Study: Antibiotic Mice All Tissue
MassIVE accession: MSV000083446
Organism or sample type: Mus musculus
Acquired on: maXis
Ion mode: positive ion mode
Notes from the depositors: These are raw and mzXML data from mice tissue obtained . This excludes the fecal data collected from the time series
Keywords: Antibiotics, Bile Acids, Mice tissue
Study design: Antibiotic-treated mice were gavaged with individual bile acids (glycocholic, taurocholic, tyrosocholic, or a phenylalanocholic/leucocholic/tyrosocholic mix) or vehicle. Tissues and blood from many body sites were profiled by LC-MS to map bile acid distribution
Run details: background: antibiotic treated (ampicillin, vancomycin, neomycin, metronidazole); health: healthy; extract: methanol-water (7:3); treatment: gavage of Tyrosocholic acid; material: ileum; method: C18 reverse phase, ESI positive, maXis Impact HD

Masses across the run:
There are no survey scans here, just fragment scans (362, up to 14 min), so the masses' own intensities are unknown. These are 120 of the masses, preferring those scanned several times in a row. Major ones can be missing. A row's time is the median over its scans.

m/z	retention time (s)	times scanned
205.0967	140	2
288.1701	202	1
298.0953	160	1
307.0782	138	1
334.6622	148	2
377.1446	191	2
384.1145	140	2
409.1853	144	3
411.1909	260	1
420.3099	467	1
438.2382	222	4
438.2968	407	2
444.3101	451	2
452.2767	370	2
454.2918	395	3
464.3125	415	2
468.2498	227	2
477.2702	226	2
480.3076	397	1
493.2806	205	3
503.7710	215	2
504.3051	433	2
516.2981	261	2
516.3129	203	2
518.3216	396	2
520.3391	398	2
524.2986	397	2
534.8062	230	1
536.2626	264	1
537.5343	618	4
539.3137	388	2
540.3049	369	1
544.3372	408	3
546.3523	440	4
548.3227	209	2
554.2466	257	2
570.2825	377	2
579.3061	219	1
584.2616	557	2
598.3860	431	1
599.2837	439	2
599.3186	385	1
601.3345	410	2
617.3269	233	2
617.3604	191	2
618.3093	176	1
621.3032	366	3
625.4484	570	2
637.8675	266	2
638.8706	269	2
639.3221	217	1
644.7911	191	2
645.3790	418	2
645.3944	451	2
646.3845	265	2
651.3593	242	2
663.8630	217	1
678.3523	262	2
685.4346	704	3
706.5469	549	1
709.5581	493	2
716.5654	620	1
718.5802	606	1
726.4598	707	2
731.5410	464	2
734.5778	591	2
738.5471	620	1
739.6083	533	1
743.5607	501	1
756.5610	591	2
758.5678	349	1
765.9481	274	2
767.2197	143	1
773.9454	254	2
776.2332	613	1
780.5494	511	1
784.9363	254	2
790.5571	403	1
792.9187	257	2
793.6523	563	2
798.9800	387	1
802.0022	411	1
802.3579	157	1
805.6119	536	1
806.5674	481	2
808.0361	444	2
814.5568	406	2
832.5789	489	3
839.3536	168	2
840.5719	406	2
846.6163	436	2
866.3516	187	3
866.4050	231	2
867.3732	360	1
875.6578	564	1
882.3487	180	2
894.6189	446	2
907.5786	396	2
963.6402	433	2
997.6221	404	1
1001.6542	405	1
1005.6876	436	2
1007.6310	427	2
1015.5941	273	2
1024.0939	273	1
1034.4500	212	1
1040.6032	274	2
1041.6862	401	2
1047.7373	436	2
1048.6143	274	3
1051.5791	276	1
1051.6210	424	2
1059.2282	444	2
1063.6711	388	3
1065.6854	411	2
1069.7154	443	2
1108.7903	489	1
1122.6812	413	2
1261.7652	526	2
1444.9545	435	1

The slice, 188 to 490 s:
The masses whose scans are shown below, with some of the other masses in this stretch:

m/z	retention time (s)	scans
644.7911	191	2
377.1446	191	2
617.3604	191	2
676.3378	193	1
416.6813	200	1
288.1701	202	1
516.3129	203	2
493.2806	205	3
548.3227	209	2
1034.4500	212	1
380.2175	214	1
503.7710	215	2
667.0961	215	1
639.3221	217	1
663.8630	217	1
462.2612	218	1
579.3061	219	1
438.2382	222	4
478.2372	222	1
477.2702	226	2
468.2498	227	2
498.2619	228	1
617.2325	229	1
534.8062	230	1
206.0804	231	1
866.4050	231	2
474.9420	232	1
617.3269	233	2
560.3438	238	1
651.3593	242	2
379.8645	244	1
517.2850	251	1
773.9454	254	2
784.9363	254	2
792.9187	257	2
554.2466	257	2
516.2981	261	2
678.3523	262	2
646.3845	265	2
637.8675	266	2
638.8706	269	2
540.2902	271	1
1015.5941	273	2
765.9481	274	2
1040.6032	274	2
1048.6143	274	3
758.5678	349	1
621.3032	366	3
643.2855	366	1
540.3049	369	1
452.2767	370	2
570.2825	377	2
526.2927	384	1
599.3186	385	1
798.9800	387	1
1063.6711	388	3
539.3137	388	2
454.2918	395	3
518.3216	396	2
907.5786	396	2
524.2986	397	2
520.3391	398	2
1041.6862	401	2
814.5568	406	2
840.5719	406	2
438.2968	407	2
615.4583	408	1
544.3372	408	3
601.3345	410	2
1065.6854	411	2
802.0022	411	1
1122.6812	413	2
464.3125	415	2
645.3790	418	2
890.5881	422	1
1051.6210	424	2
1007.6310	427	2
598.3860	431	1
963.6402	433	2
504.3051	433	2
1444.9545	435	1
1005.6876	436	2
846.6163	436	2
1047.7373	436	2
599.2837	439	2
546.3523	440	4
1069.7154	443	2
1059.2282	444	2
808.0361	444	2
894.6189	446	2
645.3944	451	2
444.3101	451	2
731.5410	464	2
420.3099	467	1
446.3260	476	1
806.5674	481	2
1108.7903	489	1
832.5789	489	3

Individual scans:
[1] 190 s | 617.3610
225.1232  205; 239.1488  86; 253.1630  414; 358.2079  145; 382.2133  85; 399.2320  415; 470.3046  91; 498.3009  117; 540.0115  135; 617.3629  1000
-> Tentative composition C26H49N8O9+.
Assigned peaks: 617.3629 precursor; 225.1232 C11H17N2O3+

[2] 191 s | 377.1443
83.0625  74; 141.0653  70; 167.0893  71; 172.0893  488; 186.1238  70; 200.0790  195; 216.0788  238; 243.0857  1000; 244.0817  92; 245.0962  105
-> [M+H]+ of C17H20N4O6; best candidate, uncertain: Riboflavin, Cc1cc2nc3c(=O)[nH]c(=O)nc-3n(CC(O)C(O)C(O)CO)c2cc1C.
Assigned peaks: 244.0817 C10H14NO6+; 243.0857 C11H15O6+; 216.0788 C13H12O3+•; 200.0790 C8H12N2O4+•; 186.1238 C8H16N3O2+; 141.0653 C6H9N2O2+
Ranked candidates for C17H20N4O6 [M+H]+: Riboflavin, Cc1cc2nc3c(=O)[nH]c(=O)nc-3n(CC(O)C(O)C(O)CO)c2cc1C, p=0.58; Cc1ccc2c(nc3c(=O)[nH]c(=O)nc-3n2CC(O)C(O)C(O)CO)c1C, p=0.06; other, p=0.36

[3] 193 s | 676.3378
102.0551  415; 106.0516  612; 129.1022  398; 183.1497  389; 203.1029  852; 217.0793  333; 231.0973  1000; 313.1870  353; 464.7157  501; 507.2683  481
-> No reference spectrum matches. Formula: undetermined. By mass alone: 129.1022 C6H13N2O+, 102.0551 C4H8NO2+.

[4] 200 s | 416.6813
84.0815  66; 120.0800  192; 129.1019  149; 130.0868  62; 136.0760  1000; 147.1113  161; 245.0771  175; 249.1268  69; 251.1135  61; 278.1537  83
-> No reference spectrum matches. Formula: undetermined. By mass alone: 136.0760 C8H10NO+, 130.0868 C6H12NO2+, 120.0800 C8H10N+, 84.0815 C5H10N+.

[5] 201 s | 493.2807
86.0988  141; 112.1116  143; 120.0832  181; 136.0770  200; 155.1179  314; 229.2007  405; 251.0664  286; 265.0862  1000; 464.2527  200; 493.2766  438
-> Tentatively O=C1C2c3cc(ccc3OC2c2ccc(O)cc2)C2CC(O)=NCCCN1CCCCNCCCN2 or a related isomer (C28H36N4O4, [M+H]+). A better scan would help confirm this.
Assigned peaks: 493.2766 precursor; 464.2527 C27H34N3O4+; 265.0862 C17H13O3+; 155.1179 C8H15N2O+; 112.1116 C7H14N+
Ranked candidates for C28H36N4O4 [M+H]+: O=C1C2c3cc(ccc3OC2c2ccc(O)cc2)C2CC(O)=NCCCN1CCCCNCCCN2, p=0.31; O=C1CC2NCCCNCCCCN(CCCN1)C(=O)C=Cc1ccc(O)c(c1)Oc1ccc2cc1, p=0.11; O=C1CC2NCCCNCCCCN(CCCN1)C(=O)C1c3c(cccc32)OC1c1ccc(O)cc1, p=0.10; O=C1CC2NCCCCNCCCN(CCCN1)C(=O)C1c3cc2ccc3OC1c1ccc(O)cc1, p=0.05; other, p=0.43

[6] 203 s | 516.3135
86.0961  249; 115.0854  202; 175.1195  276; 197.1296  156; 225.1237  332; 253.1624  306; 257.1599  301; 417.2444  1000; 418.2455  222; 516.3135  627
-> C22H42N7O7+; most likely C22H41N7O7 as [M+H]+. No structure assigned.
Assigned peaks: 516.3135 precursor; 417.2444 C17H33N6O6+; 257.1599 C11H21N4O3+; 253.1624 C7H21N6O4+; 225.1237 C11H17N2O3+; 175.1195 C6H15N4O2+; 86.0961 C5H12N+

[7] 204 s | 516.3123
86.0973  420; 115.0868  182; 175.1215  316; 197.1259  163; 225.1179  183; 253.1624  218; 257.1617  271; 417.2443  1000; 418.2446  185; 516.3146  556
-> C22H42N7O7+; most likely C22H41N7O7 as [M+H]+. No structure assigned.
Assigned peaks: 516.3146 precursor; 418.2446 C21H32N5O4+; 417.2443 C17H33N6O6+; 253.1624 C7H21N6O4+; 115.0868 C5H11N2O+; 86.0973 C5H12N+

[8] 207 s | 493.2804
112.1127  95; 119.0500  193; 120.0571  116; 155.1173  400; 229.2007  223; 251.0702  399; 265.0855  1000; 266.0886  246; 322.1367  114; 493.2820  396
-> Tentatively O=C1C2c3cc(ccc3OC2c2ccc(O)cc2)C2CC(O)=NCCCN1CCCCNCCCN2 or a related isomer (C28H36N4O4, [M+H]+).
Assigned peaks: 493.2820 precursor; 265.0855 C17H13O3+; 251.0702 C16H11O3+; 155.1173 C8H15N2O+; 120.0571 C8H8O+•; 119.0500 C8H7O+; 112.1127 C7H14N+
Ranked candidates for C28H36N4O4 [M+H]+: O=C1C2c3cc(ccc3OC2c2ccc(O)cc2)C2CC(O)=NCCCN1CCCCNCCCN2, p=0.35; O=C1CC2NCCCNCCCCN(CCCN1)C(=O)C=Cc1ccc(O)c(c1)Oc1ccc2cc1, p=0.12; O=C1CC2NCCCNCCCCN(CCCN1)C(=O)C1c3c(cccc32)OC1c1ccc(O)cc1, p=0.11; O=C1CC2NCCCCNCCCN(CCCN1)C(=O)C1c3cc2ccc3OC1c1ccc(O)cc1, p=0.06; other, p=0.36

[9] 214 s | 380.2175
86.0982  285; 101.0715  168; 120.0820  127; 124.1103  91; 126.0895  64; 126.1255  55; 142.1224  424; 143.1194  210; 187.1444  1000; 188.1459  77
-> C19H30N3O5+; most likely C19H29N3O5 as [M+H]+. No structure assigned.
Assigned peaks: 187.1444 C9H19N2O2+; 142.1224 C8H16NO+; 101.0715 C4H9N2O+
Ranked candidates for C19H29N3O5 [M+H]+: Thr-Leu-Phe, CC(C)CC(NC(=O)C(N)C(C)O)C(=O)NC(Cc1ccccc1)C(=O)O, p=0.12; Thr-Ile-Phe, CCC(C)C(NC(=O)C(N)C(C)O)C(=O)NC(Cc1ccccc1)C(=O)O, p=0.11; other, p=0.77

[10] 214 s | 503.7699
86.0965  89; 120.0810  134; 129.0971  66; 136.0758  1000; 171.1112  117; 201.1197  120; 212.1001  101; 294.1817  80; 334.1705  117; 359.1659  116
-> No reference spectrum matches. Formula: undetermined. By mass alone: 136.0758 C8H10NO+, 120.0810 C8H10N+, 86.0965 C5H12N+.

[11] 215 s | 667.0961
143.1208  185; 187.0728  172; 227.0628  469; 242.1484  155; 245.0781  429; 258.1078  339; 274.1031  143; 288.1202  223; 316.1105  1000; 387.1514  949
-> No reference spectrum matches. Formula: undetermined.

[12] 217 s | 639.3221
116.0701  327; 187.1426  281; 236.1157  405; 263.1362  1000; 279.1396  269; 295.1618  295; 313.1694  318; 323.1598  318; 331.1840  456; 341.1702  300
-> C30H47N4O11+; most likely C30H46N4O11 as [M+H]+. No structure assigned.
Assigned peaks: 341.1702 C16H25N2O6+; 323.1598 C16H23N2O5+; 313.1694 C22H21N2+; 295.1618 C10H23N4O6+; 236.1157 C12H16N2O3+•; 116.0701 C5H10NO2+
Ranked candidates for C30H46N4O11 [M+H]+: CC(C)CC(NC(=O)C(NCC(=O)C(O)C(O)C(O)CO)C(C)O)C(=O)NC(Cc1ccccc1)C(=O)N1CCCC1C(=O)O (in silico), p=0.09; CCC(C)C(NC(=O)C(NCC(=O)C(O)C(O)C(O)CO)C(C)O)C(=O)NC(Cc1ccccc1)C(=O)N1CCCC1C(=O)O (in silico), p=0.09; other, p=0.82

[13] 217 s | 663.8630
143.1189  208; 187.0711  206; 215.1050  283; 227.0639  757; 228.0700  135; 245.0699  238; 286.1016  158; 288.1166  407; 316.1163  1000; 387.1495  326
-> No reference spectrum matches. Formula: undetermined.

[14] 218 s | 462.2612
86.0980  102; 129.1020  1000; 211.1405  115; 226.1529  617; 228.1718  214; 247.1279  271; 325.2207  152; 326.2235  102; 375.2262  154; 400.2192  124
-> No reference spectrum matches. Formula: undetermined.

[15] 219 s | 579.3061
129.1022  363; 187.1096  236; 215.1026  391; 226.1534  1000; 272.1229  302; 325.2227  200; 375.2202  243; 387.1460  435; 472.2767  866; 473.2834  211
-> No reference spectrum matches. Formula: undetermined. By mass alone: 129.1022 C6H13N2O+.

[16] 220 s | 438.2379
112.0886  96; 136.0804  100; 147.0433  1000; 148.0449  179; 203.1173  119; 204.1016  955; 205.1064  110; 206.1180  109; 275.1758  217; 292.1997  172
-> [M+H]+ of C25H31N3O4, probably Dicoumaroyl Spermidine, O=C(C=Cc1ccc(O)cc1)NCCCCNCCCNC(=O)C=Cc1ccc(O)cc1.
Assigned peaks: 275.1758 C16H23N2O2+; 206.1180 C12H16NO2+ (*CCCNC(=O)C=Cc1ccc(O)cc1); 204.1016 C12H14NO2+ (*CCCNC(=O)C=Cc1ccc(O)cc1); 203.1173 C12H15N2O+; 147.0433 C9H7O2+ coumaroyl acylium
Ranked candidates for C25H31N3O4 [M+H]+: Dicoumaroyl Spermidine, O=C(C=Cc1ccc(O)cc1)NCCCCNCCCNC(=O)C=Cc1ccc(O)cc1, p=0.78; NCCCNCCCCN(C(=O)C=Cc1ccc(O)cc1)C(=O)C=Cc1ccc(O)cc1, p=0.05; O=C1CC(c2ccc(O)cc2)NCCCN(C(=O)C=Cc2ccc(O)cc2)CCCCN1, p=0.04; other, p=0.13

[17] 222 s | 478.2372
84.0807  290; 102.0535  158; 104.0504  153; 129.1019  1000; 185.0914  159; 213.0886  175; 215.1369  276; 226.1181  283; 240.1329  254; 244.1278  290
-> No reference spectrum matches. Formula: undetermined. By mass alone: 84.0807 C5H10N+.

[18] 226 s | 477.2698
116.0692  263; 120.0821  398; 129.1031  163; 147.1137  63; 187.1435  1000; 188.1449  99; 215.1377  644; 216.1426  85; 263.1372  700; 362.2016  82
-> C24H37N4O6+; most likely C24H36N4O6 as [M+H]+. No structure assigned. Likely class: Polypeptides.
Assigned peaks: 187.1435 C9H19N2O2+; 129.1031 C6H13N2O+
Ranked candidates for C24H36N4O6 [M+H]+: CCC(C)C(NC(=O)C(N)C(C)O)C(=O)NC(Cc1ccccc1)C(=O)N1CCCC1C(=O)O (in silico), p=0.13; CC(C)CC(NC(=O)C(N)C(C)O)C(=O)NC(Cc1ccccc1)C(=O)N1CCCC1C(=O)O (in silico), p=0.08; other, p=0.79

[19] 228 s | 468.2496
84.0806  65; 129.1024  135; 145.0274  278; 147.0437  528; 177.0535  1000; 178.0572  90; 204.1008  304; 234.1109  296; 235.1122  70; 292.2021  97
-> Tentatively COc1cc(C=CC(=O)NCCCCNCCCNC(=O)C=Cc2ccc(O)cc2)ccc1O or a related isomer (C26H33N3O5, [M+H]+).
Assigned peaks: 292.2021 C16H26N3O2+; 204.1008 C12H14NO2+; 147.0437 C9H7O2+; 145.0274 C9H5O2+; 129.1024 C6H13N2O+; 84.0806 C5H10N+
Ranked candidates for C26H33N3O5 [M+H]+: COc1cc(C=CC(=O)NCCCCNCCCNC(=O)C=Cc2ccc(O)cc2)ccc1O, p=0.06; COc1cc(C=CC(=O)NCCCNCCCCNC(=O)C=Cc2ccc(O)cc2)ccc1O, p=0.05; COc1cc(C=CC(=O)N(CCCCN)CCCNC(=O)C=Cc2ccc(O)cc2)ccc1O, p=0.04; COc1cc(C=CC(=O)N(CCCN)CCCCNC(=O)C=Cc2ccc(O)cc2)ccc1O, p=0.04; COc1cc(C=CC(=O)NCCCN(CCCCN)C(=O)C=Cc2ccc(O)cc2)ccc1O, p=0.03; other, p=0.78

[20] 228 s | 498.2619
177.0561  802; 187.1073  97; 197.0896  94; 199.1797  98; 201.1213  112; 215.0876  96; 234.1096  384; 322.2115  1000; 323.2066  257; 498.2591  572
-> [M+H]+ of C27H35N3O6; probably Di-feruloyl-spermidine, COc1cc(C=CC(=O)NCCCCNCCCNC(=O)C=Cc2ccc(O)c(OC)c2)ccc1O or a near isomer. A better scan would help confirm this.
Assigned peaks: 498.2591 precursor; 322.2115 C17H28N3O3+; 199.1797 C11H23N2O+; 187.1073 C8H15N2O3+
Ranked candidates for C27H35N3O6 [M+H]+: Di-feruloyl-spermidine, COc1cc(C=CC(=O)NCCCCNCCCNC(=O)C=Cc2ccc(O)c(OC)c2)ccc1O, p=0.44; COc1cc(C=CC(=O)NCCCN(CCCCN)C(=O)C=Cc2ccc(O)c(OC)c2)ccc1O, p=0.08; COc1cc(C=CC(=O)NCCCCN(CCCN)C(=O)C=Cc2ccc(O)c(OC)c2)ccc1O, p=0.06; COc1cc(C=CC(=O)N(CCCCNCCCN)C(=O)C=Cc2ccc(O)c(OC)c2)ccc1O, p=0.03; other, p=0.39

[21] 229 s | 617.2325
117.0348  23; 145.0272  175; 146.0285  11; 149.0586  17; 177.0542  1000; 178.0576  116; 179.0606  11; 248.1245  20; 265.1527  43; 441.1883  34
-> Level 3: related to the [M+H]+ ion of Diferuloyl putrescine, COc1cc(C=CC(=O)NCCCCNC(=O)C=Cc2ccc(O)c(OC)c2)ccc1O, with +C6H8O6 (+176.0321 Da). Likely C30H36N2O12, observed as [M+H]+. The formula is firmer than the structure.
Assigned peaks: 177.0542 C10H9O3+

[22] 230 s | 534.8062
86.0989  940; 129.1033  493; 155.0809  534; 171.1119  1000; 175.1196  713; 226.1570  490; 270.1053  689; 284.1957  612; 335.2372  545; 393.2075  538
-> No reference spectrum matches. Formula: undetermined.

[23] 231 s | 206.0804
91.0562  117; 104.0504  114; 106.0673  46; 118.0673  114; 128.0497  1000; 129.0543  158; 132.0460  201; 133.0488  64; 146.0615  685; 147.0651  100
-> Tentative composition C11H12NO3+. May be an in-source fragment.

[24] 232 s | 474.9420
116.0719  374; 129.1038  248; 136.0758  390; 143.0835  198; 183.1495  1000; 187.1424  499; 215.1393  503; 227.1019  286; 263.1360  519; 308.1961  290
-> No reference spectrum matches. Formula: undetermined. By mass alone: 136.0758 C8H10NO+.

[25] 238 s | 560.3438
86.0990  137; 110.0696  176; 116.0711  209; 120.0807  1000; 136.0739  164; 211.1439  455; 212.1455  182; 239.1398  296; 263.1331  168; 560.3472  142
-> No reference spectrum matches. Formula: undetermined. By mass alone: 120.0807 C8H10N+, 116.0711 C5H10NO2+.

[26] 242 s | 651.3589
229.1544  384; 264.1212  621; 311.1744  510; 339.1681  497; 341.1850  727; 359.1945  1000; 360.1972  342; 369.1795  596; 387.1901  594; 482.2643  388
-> C32H51N4O10+; most likely C32H50N4O10 as [M+H]+. No structure assigned.
Assigned peaks: 387.1901 C21H27N2O5+; 369.1795 C21H25N2O4+; 359.1945 C20H27N2O4+; 341.1850 C20H25N2O3+; 339.1681 C17H25NO6+•; 311.1744 C19H23N2O2+; 229.1544 C11H21N2O3+
Ranked candidates for C32H50N4O10 [M+H]+: CC(C)CC(NC(=O)C(Cc1ccccc1)NCC(=O)C(O)C(O)C(O)CO)C(=O)NC(CC(C)C)C(=O)N1CCCC1C(=O)O (in silico), p=0.18; other, p=0.82

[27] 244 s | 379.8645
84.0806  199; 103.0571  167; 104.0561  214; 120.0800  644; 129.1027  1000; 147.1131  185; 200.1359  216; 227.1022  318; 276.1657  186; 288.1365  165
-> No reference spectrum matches. Formula: undetermined. By mass alone: 129.1027 C6H13N2O+, 120.0800 C8H10N+, 84.0806 C5H10N+.

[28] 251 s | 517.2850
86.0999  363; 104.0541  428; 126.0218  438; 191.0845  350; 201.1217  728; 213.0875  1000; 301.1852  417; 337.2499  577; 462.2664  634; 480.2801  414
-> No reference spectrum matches. Formula: undetermined.

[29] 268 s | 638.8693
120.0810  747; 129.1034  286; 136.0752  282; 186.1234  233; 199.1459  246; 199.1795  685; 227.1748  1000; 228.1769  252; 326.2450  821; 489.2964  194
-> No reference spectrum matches. Formula: undetermined. By mass alone: 120.0810 C8H10N+.

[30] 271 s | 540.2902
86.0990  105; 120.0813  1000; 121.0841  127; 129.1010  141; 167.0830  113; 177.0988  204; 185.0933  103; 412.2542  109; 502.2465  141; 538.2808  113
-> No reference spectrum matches. Formula: undetermined. By mass alone: 120.0813 C8H10N+.

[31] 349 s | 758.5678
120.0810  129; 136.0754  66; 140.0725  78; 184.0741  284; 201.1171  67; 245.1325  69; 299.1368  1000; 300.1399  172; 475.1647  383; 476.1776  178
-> Ion formula C42H81NO8P+; adduct and structure open.

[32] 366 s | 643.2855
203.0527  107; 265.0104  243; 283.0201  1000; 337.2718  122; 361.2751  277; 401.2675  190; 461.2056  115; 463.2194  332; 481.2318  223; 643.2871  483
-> Tentatively the lipid LPI 20:4 (C29H49O12P, [M+Na]+).
Assigned peaks: 643.2871 precursor; 481.2318 C23H39NaO7P+; 463.2194 C23H37NaO6P+; 461.2056 C23H35NaO6P+; 361.2751 C23H37O3+; 203.0527 C6H12NaO6+

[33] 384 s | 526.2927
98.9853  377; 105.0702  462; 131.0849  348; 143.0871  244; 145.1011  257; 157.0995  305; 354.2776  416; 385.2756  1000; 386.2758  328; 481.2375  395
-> Ion formula C27H45NO7P+; adduct and structure open. Likely class: Glycerophospholipids.
Assigned peaks: 145.1011 C11H13+; 131.0849 C10H11+; 105.0702 C8H9+

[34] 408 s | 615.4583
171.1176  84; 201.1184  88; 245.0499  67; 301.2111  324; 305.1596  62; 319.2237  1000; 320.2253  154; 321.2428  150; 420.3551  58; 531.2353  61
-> Ion formula C36H64NaO6+; adduct and structure open.
Assigned peaks: 321.2428 C20H33O3+; 319.2237 C18H32NaO3+; 171.1176 C13H15+

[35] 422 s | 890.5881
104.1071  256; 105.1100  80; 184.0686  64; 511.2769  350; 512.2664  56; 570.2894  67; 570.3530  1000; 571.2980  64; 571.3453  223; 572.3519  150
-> Tentative composition C50H85NO10P+.
Assigned peaks: 572.3519 C33H51NO5P+; 570.3530 C30H53NO7P+; 512.2664 C29H38NO7+; 104.1071 C5H14NO+

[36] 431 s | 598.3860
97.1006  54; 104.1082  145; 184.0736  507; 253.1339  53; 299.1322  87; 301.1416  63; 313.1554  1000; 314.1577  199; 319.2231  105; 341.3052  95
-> lysophosphatidylcholine; LPC 24:5; C32H56NO7P; [M+H]+. The chain is known only by its carbons and double bonds.
Assigned peaks: 341.3052 C21H41O3+; 313.1554 C16H26O4P+; 301.1416 C11H26O7P+; 184.0736 C5H15NO4P+; 97.1006 C7H13+

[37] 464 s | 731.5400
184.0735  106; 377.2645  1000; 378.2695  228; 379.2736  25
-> Ion formula C42H76NaO8+; adduct and structure open.
Assigned peaks: 377.2645 C21H38NaO4+

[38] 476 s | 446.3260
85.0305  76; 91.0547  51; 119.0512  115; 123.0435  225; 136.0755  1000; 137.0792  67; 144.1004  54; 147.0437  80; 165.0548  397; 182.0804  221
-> Ion formula C27H44NO4+; adduct and structure open.
Assigned peaks: 182.0804 C9H12NO3+; 165.0548 C9H9O3+; 147.0437 C9H7O2+; 136.0755 C8H10NO+; 123.0435 C7H7O2+; 91.0547 C7H7+

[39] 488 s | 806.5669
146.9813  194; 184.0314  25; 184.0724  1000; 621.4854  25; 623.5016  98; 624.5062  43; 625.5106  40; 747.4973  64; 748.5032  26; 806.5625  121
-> C46H81NO8P+; most likely C46H80NO8P as [M+H]+. No structure assigned.
Assigned peaks: 747.4973 C43H72O8P+; 184.0724 C5H15NO4P+

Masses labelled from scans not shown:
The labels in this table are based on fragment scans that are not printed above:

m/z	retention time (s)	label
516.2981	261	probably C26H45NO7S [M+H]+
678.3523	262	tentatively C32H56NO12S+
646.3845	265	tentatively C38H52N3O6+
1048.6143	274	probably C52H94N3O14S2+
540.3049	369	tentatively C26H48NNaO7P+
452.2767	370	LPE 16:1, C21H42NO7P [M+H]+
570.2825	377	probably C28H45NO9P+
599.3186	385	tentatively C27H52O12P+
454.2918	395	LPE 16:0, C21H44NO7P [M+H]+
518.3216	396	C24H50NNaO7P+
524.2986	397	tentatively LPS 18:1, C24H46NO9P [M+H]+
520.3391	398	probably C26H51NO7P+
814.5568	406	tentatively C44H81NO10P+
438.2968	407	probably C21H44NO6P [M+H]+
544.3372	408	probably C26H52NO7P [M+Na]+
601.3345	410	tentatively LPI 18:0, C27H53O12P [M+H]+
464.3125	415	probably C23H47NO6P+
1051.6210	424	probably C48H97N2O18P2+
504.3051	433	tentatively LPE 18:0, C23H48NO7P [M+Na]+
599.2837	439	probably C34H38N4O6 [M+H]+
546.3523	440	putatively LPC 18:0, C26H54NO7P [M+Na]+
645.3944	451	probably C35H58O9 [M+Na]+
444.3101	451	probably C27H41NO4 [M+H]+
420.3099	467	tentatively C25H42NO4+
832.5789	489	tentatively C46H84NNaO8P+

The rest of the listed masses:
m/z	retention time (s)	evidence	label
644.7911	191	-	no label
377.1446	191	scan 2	tentatively Riboflavin, C17H20N4O6 [M+H]+
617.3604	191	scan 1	tentatively C26H49N8O9+
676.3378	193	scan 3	no label
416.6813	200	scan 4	no label
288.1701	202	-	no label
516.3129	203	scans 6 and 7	probably C22H41N7O7 [M+H]+
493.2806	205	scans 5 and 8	tentatively O=C1C2c3cc(ccc3OC2c2ccc(O)cc2)C2CC(O)=NCCCN1CCCCNCCCN2 or an isomer, C28H36N4O4 [M+H]+
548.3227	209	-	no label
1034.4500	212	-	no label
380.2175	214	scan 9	probably C19H29N3O5 [M+H]+
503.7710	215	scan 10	no label
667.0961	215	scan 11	no label
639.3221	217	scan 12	probably C30H46N4O11 [M+H]+
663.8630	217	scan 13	no label
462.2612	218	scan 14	no label
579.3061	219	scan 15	no label
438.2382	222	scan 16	likely Dicoumaroyl Spermidine, C25H31N3O4 [M+H]+
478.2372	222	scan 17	no label
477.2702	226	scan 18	probably C24H36N4O6 [M+H]+
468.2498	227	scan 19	tentatively COc1cc(C=CC(=O)NCCCCNCCCNC(=O)C=Cc2ccc(O)cc2)ccc1O or an isomer, C26H33N3O5 [M+H]+
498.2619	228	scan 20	likely Di-feruloyl-spermidine or an isomer, C27H35N3O6 [M+H]+
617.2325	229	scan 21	probably C30H36N2O12 [M+H]+
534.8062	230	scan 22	no label
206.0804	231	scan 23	tentatively C11H12NO3+
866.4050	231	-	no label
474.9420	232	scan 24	no label
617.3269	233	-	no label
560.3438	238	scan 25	no label
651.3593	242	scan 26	probably C32H50N4O10 [M+H]+
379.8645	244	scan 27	no label
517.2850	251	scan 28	no label
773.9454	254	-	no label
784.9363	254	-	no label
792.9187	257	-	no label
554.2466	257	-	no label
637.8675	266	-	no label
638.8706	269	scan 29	no label
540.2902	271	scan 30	no label
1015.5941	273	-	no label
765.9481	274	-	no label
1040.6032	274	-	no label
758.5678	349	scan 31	probably C42H81NO8P+
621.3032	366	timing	probably [M+H]+ of the molecule that gives 643.2855 (tentatively LPI 20:4)
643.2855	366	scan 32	tentatively LPI 20:4, C29H49O12P [M+Na]+
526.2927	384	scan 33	C27H45NO7P+
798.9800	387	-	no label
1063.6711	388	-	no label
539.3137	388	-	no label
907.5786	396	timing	probably [2M+H]+ of the molecule that gives 454.2918 (LPE 16:0)
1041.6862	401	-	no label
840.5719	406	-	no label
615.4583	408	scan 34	C36H64NaO6+
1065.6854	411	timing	probably [2M+Na]+ of the molecule that gives 544.3372 (C26H52NO7P)
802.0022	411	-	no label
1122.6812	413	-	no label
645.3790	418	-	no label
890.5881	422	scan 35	tentatively C50H85NO10P+
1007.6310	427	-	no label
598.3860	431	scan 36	LPC 24:5, C32H56NO7P [M+H]+
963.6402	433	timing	probably [2M+H]+ of the molecule that gives 504.3051 (tentatively LPE 18:0)
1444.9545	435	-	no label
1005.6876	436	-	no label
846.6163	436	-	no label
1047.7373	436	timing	probably [2M+H]+ of the molecule that gives 546.3523 (putatively LPC 18:0)
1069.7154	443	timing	probably [2M+Na]+ of the molecule that gives 546.3523 (putatively LPC 18:0)
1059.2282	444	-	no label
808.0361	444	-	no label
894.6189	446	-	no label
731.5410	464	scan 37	C42H76NaO8+
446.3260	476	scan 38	C27H44NO4+
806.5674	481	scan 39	probably C46H80NO8P [M+H]+
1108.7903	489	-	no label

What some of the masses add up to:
- At 366 s, 2 masses probably come from one molecule, tentatively LPI 20:4 (C29H49O12P): 643.2855 [M+Na]+ and 621.3032 [M+H]+.
- At 395 s, 2 masses probably come from one molecule, LPE 16:0 (C21H44NO7P): 454.2918 [M+H]+ and 907.5786 [2M+H]+.
- At 408 s, 2 masses probably come from one molecule, C26H52NO7P: 544.3372 [M+Na]+ and 1065.6854 [2M+Na]+.
- At 433 s, 2 masses probably come from one molecule, tentatively LPE 18:0 (C23H48NO7P): 504.3051 [M+Na]+ and 963.6402 [2M+H]+.
- At 440 s, 3 masses probably come from one molecule, putatively LPC 18:0 (C26H54NO7P): 546.3523 [M+Na]+, 1047.7373 [2M+H]+ and 1069.7154 [2M+Na]+.